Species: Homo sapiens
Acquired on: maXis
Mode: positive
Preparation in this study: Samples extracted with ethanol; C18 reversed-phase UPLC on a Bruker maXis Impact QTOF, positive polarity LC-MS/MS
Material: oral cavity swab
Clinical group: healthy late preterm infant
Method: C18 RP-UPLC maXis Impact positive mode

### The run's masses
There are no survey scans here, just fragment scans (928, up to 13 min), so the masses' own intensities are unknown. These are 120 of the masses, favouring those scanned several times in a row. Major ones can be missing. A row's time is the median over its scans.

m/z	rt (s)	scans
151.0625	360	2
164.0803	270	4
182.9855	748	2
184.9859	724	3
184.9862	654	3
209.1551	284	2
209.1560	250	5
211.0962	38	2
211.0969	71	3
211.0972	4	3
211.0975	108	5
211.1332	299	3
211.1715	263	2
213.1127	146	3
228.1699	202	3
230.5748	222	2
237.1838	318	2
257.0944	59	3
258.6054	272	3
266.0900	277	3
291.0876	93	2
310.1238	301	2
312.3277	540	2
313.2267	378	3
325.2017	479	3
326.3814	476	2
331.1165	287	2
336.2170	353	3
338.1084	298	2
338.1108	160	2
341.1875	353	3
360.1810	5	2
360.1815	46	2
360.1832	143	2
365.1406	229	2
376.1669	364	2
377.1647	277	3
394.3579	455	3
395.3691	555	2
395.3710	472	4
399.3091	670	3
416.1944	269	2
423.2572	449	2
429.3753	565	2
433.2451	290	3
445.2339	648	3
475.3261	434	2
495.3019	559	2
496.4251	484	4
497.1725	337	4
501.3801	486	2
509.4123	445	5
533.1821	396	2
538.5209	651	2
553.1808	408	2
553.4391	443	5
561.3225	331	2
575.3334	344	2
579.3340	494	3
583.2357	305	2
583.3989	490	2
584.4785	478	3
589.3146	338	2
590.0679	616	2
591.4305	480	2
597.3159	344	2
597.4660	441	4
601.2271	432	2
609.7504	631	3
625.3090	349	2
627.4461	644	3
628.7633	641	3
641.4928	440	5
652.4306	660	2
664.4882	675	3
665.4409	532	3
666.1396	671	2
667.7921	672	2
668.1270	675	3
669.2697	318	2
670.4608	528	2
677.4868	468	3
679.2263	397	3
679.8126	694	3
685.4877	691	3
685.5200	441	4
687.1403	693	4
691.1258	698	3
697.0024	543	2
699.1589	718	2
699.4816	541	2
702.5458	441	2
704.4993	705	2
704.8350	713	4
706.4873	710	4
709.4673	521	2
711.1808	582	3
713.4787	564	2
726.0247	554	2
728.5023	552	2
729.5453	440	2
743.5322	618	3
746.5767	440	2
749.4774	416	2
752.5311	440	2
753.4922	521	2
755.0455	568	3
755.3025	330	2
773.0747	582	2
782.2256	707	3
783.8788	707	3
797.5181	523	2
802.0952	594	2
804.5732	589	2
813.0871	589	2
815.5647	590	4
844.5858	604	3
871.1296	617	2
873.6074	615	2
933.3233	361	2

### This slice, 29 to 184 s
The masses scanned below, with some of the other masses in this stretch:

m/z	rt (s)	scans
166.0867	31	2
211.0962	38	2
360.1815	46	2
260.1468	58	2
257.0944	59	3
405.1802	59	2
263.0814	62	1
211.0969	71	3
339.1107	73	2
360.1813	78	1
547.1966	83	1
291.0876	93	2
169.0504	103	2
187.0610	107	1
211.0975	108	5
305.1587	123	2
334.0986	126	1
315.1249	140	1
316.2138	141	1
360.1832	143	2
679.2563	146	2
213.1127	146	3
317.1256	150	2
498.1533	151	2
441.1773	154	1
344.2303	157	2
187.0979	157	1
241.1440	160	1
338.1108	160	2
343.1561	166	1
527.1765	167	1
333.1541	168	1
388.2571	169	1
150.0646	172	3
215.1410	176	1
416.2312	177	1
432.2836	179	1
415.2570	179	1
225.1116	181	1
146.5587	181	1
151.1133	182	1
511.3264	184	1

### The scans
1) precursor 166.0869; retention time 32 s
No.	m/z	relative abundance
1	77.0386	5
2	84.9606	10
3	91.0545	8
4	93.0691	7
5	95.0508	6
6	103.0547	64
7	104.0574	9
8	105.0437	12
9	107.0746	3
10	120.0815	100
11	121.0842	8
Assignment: Putatively Phenylalanine (C9H11NO2, [M+H]+): NC(Cc1ccccc1)C(=O)O

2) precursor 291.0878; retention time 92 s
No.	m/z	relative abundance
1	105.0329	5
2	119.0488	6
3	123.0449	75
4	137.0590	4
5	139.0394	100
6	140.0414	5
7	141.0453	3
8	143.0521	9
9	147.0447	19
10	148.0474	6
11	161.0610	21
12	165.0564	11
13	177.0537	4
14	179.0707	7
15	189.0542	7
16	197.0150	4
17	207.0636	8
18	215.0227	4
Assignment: [M+H]+, C15H14O6, Oc1cc(O)c2c(c1)OC(c1ccc(O)c(O)c1)C(O)C2, epicatechin [level 2] Ambiguous: 3`,4,4`,5,7-Pentahydroxyflavan (Oc1cc(O)c2c(c1)OC(c1ccc(O)c(O)c1)CC2O) fits too.

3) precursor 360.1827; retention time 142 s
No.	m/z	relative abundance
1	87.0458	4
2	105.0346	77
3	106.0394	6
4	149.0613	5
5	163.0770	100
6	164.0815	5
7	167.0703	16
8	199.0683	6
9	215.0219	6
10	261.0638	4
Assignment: [M+NH4]+ of C20H22O5; best candidate, uncertain: Di(propylene glycol) dibenzoate, CC(COCC(C)OC(=O)c1ccccc1)OC(=O)c1ccccc1. Estimated probability 0.62. Class: Benzene and substituted derivatives.
Possible structures for C20H22O5 [M+NH4]+ (probability):
Di(propylene glycol) dibenzoate, CC(COCC(C)OC(=O)c1ccccc1)OC(=O)c1ccccc1 (0.62)
2-(2-benzoyloxypropoxy)propyl benzoate, CC(COC(=O)c1ccccc1)OCC(C)OC(=O)c1ccccc1 (0.14)
2-(1-benzoyloxypropan-2-yloxy)propyl benzoate, CC(COC(=O)c1ccccc1)OC(C)COC(=O)c1ccccc1 (0.06)
3-(3-benzoyloxypropoxy)propyl benzoate, O=C(OCCCOCCCOC(=O)c1ccccc1)c1ccccc1 (0.04)
something else (0.14)

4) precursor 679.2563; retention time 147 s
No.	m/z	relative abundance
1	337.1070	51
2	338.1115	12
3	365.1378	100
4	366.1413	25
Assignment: Ranked ion formulas (unconfirmed): C33H43O15+ 0.26; C28H43N2O17+ 0.09; C40H39O10+ 0.09.

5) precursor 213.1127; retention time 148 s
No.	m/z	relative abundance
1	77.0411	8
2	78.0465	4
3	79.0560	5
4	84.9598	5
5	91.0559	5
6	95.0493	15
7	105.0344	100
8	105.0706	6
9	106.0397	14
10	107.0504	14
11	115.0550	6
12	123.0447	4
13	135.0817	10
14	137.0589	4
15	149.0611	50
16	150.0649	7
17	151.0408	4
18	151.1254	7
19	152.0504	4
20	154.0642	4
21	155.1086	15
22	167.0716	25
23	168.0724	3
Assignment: Mass differences fit C2H6O to 167.0716. Likely formula C11H16O4 ([M+H]+, ion C11H17O4+). Estimated probability 0.85.
Possible structures for C11H16O4 [M+H]+ (probability):
4-(3-hydroxypropyl)-2,6-dimethoxyphenol, COc1cc(CCCO)cc(OC)c1O (0.11)
2-[2-hydroxyethoxy(phenyl)methoxy]ethanol, OCCOC(OCCO)c1ccccc1 (0.04)
something else (0.85)

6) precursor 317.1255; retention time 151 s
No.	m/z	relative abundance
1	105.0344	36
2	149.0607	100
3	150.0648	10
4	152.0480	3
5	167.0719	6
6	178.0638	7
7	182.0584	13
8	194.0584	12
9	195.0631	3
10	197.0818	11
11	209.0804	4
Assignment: Likely formula C14H20O8 ([M+H]+, ion C14H21O8+). A better scan would help confirm this. Estimated probability 0.76.

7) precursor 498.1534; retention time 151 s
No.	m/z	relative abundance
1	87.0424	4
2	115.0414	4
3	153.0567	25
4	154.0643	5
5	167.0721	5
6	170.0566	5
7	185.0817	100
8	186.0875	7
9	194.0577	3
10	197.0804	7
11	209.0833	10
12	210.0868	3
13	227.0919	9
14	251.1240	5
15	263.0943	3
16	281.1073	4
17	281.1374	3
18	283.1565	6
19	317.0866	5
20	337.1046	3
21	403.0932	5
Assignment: Ion formula C19H29N3NaO9S+; adduct and structure open. This ion alone may not settle the call. Estimated probability 0.91.

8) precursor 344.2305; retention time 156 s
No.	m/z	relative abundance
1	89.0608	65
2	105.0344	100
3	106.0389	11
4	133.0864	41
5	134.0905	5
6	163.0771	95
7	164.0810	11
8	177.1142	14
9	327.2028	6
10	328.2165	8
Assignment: Likely heptaethylene glycol, OCCOCCOCCOCCOCCOCCOCCO (C14H30O8, [M+NH4]+). Estimated probability 0.89. Class: Organooxygen compounds.
Possible structures for C14H30O8 [M+NH4]+ (probability):
heptaethylene glycol, OCCOCCOCCOCCOCCOCCOCCO (0.89)
something else (0.11)

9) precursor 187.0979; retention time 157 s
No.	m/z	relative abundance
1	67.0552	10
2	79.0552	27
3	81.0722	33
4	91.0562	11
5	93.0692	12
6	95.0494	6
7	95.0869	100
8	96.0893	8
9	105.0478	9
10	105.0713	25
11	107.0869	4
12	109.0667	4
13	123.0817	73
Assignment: Mass differences fit CH2O2 + H2O to 123.0817. Likely formula C9H14O4 ([M+H]+, ion C9H15O4+). A better scan would help confirm this. Estimated probability 0.81.

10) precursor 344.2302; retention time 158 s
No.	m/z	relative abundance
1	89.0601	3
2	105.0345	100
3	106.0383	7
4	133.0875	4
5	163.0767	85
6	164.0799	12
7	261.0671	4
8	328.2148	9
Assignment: Best structure, with high confidence: heptaethylene glycol, OCCOCCOCCOCCOCCOCCOCCO (C14H30O8, [M+NH4]+). Estimated probability 0.92.
Possible structures for C14H30O8 [M+NH4]+ (probability):
heptaethylene glycol, OCCOCCOCCOCCOCCOCCOCCO (0.92)
something else (0.08)

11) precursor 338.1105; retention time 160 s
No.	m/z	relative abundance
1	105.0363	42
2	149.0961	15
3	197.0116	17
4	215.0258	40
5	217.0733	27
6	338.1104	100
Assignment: Tentative composition C18H18NaO5+. What was isolated is the M+1 isotope of that ion.

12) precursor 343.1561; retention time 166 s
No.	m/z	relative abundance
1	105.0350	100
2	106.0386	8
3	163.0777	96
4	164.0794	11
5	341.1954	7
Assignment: [M+H]+ of C20H22O5; best candidate, uncertain: Di(propylene glycol) dibenzoate, CC(COCC(C)OC(=O)c1ccccc1)OC(=O)c1ccccc1. Estimated probability 0.60. Class: Benzene and substituted derivatives.
Possible structures for C20H22O5 [M+H]+ (probability):
Di(propylene glycol) dibenzoate, CC(COCC(C)OC(=O)c1ccccc1)OC(=O)c1ccccc1 (0.60)
2-(2-benzoyloxypropoxy)propyl benzoate, CC(COC(=O)c1ccccc1)OCC(C)OC(=O)c1ccccc1 (0.11)
3-(3-benzoyloxypropoxy)propyl benzoate, O=C(OCCCOCCCOC(=O)c1ccccc1)c1ccccc1 (0.10)
2-(1-benzoyloxypropan-2-yloxy)propyl benzoate, CC(COC(=O)c1ccccc1)OC(C)COC(=O)c1ccccc1 (0.09)
something else (0.10)

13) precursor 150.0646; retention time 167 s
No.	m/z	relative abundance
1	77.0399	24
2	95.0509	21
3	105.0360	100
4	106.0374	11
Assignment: Tentative composition C7H8N3O+. A better scan would help confirm this. Much of the strong signal is not assigned to this ion.

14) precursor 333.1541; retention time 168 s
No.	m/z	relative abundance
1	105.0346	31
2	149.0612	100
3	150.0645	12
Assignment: [M+NH4]+ of C18H18O5; best candidate, uncertain: Diethylene glycol dibenzoate, O=C(OCCOCCOC(=O)c1ccccc1)c1ccccc1. What was isolated is the M+1 isotope of that ion. Estimated probability 0.64.

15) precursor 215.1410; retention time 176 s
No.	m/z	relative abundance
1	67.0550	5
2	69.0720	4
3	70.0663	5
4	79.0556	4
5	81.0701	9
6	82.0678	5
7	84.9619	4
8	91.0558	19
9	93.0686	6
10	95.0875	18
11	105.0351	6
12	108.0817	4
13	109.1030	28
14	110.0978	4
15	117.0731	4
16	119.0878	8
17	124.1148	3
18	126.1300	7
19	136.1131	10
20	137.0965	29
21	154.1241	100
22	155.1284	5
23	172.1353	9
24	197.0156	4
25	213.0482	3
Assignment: Mass differences fit C6H6 to 137.0965. Tentative composition C10H19N2O3+. Estimated probability 0.63.
Possible structures for C10H18N2O3 [M+H]+ (probability):
2-[1-[(carbamoylamino)methyl]cyclohexyl]acetic acid, NC(=O)NCC1(CC(=O)O)CCCCC1 (0.23)
something else (0.77)

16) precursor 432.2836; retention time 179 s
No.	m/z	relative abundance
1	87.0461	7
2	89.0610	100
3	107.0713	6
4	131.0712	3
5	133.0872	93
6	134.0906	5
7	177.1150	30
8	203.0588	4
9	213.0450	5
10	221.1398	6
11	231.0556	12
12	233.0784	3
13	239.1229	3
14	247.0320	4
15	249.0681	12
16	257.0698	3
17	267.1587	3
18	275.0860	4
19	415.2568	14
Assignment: Mass differences fit NH3 to 415.2568. Likely Nonaethylene glycol, OCCOCCOCCOCCOCCOCCOCCOCCOCCO (C18H38O10, [M+NH4]+). Estimated probability 0.85. Class: Organooxygen compounds.
Possible structures for C18H38O10 [M+NH4]+ (probability):
Nonaethylene glycol, OCCOCCOCCOCCOCCOCCOCCOCCOCCO (0.85)
something else (0.15)

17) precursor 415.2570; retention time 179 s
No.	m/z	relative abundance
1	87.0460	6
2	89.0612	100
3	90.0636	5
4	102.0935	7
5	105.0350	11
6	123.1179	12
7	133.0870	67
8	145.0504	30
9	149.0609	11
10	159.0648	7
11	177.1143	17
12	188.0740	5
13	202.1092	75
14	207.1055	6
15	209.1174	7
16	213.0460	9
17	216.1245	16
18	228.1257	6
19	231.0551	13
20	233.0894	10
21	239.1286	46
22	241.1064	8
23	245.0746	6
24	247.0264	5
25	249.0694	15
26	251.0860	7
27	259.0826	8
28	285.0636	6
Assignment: Appears at about the same time as scan 16, and the two masses fit one molecule, C18H38O10, as [M+NH4]+ there and [M+H]+ here. Likely Nonaethylene glycol, OCCOCCOCCOCCOCCOCCOCCOCCOCCO (C18H38O10, [M+H]+). Estimated probability 0.77. Class: Organooxygen compounds.
Possible structures for C18H38O10 [M+H]+ (probability):
Nonaethylene glycol, OCCOCCOCCOCCOCCOCCOCCOCCOCCO (0.77)
something else (0.23)

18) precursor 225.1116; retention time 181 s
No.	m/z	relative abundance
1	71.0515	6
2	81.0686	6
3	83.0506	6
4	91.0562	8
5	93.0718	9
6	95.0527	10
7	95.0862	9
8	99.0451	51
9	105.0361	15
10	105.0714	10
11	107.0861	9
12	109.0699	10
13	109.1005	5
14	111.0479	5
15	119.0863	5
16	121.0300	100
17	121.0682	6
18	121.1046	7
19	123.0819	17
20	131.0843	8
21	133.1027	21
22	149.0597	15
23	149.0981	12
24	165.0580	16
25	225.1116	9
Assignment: Fragments with one fitting formula: 93.0718 C7H9+, 71.0515 C4H7O+. Ranked ion formulas (unconfirmed): C12H17O4+ 0.64. The first would be C12H16O4 as [M+H]+.

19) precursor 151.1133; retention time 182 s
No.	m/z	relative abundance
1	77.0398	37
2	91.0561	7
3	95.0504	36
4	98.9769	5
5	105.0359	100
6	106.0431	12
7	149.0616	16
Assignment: Mass differences fit C4H8 to 95.0504. Ion formula C10H15O+; adduct and structure open. A better scan would help confirm this. Much of the strong signal is not assigned to this ion.

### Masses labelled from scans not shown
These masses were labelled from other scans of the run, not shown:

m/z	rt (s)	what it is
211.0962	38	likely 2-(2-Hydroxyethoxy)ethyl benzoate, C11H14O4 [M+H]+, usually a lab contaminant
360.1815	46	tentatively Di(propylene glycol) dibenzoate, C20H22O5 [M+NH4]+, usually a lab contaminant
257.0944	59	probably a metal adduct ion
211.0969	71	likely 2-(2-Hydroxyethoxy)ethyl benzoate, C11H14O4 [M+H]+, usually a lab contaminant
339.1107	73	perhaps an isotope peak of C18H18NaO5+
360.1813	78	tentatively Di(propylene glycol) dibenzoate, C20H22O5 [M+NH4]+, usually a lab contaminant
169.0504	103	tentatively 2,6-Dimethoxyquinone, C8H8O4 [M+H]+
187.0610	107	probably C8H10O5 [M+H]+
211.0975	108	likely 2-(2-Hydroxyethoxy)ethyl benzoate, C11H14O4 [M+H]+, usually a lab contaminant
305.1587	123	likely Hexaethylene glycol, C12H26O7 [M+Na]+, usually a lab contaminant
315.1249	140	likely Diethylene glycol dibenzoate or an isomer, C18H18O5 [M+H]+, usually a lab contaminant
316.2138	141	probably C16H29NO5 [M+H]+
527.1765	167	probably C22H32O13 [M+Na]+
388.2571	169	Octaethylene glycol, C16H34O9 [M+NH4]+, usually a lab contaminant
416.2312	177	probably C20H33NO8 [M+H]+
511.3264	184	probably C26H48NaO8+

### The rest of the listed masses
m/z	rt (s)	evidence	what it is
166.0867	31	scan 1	putatively Phenylalanine, C9H11NO2 [M+H]+
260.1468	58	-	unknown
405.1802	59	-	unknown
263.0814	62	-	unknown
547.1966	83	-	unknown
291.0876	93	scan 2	putatively epicatechin or an isomer, C15H14O6 [M+H]+
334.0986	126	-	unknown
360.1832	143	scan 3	tentatively Di(propylene glycol) dibenzoate, C20H22O5 [M+NH4]+, usually a lab contaminant
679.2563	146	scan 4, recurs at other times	unknown (perhaps background, or a peak's tail)
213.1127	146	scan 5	probably C11H16O4 [M+H]+
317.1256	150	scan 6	probably C14H20O8 [M+H]+
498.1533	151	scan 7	probably C19H29N3NaO9S+
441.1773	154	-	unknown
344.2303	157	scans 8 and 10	likely heptaethylene glycol, C14H30O8 [M+NH4]+, usually a lab contaminant
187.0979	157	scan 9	probably C9H14O4 [M+H]+
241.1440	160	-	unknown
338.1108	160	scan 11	perhaps an isotope peak of C18H18NaO5+
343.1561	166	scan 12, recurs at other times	tentatively Di(propylene glycol) dibenzoate, C20H22O5 [M+H]+, usually a lab contaminant (perhaps background, or a peak's tail)
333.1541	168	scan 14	perhaps an isotope peak of C18H22NO5+
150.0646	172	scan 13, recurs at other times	tentatively C7H8N3O+ (the spectrum may be mixed) (perhaps background, or a peak's tail)
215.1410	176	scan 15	tentatively C10H19N2O3+
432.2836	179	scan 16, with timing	probably [M+NH4]+ of the molecule that gives 415.2570 (likely Nonaethylene glycol), usually a lab contaminant
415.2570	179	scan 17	likely Nonaethylene glycol, C18H38O10 [M+H]+, usually a lab contaminant
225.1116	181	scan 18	unknown
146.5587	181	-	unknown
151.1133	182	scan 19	probably C10H15O+ (the spectrum may be mixed)

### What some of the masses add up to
- At 179 s, 2 masses probably come from one molecule, likely Nonaethylene glycol (C18H38O10), usually a lab contaminant: 415.2570 [M+H]+ and 432.2836 [M+NH4]+.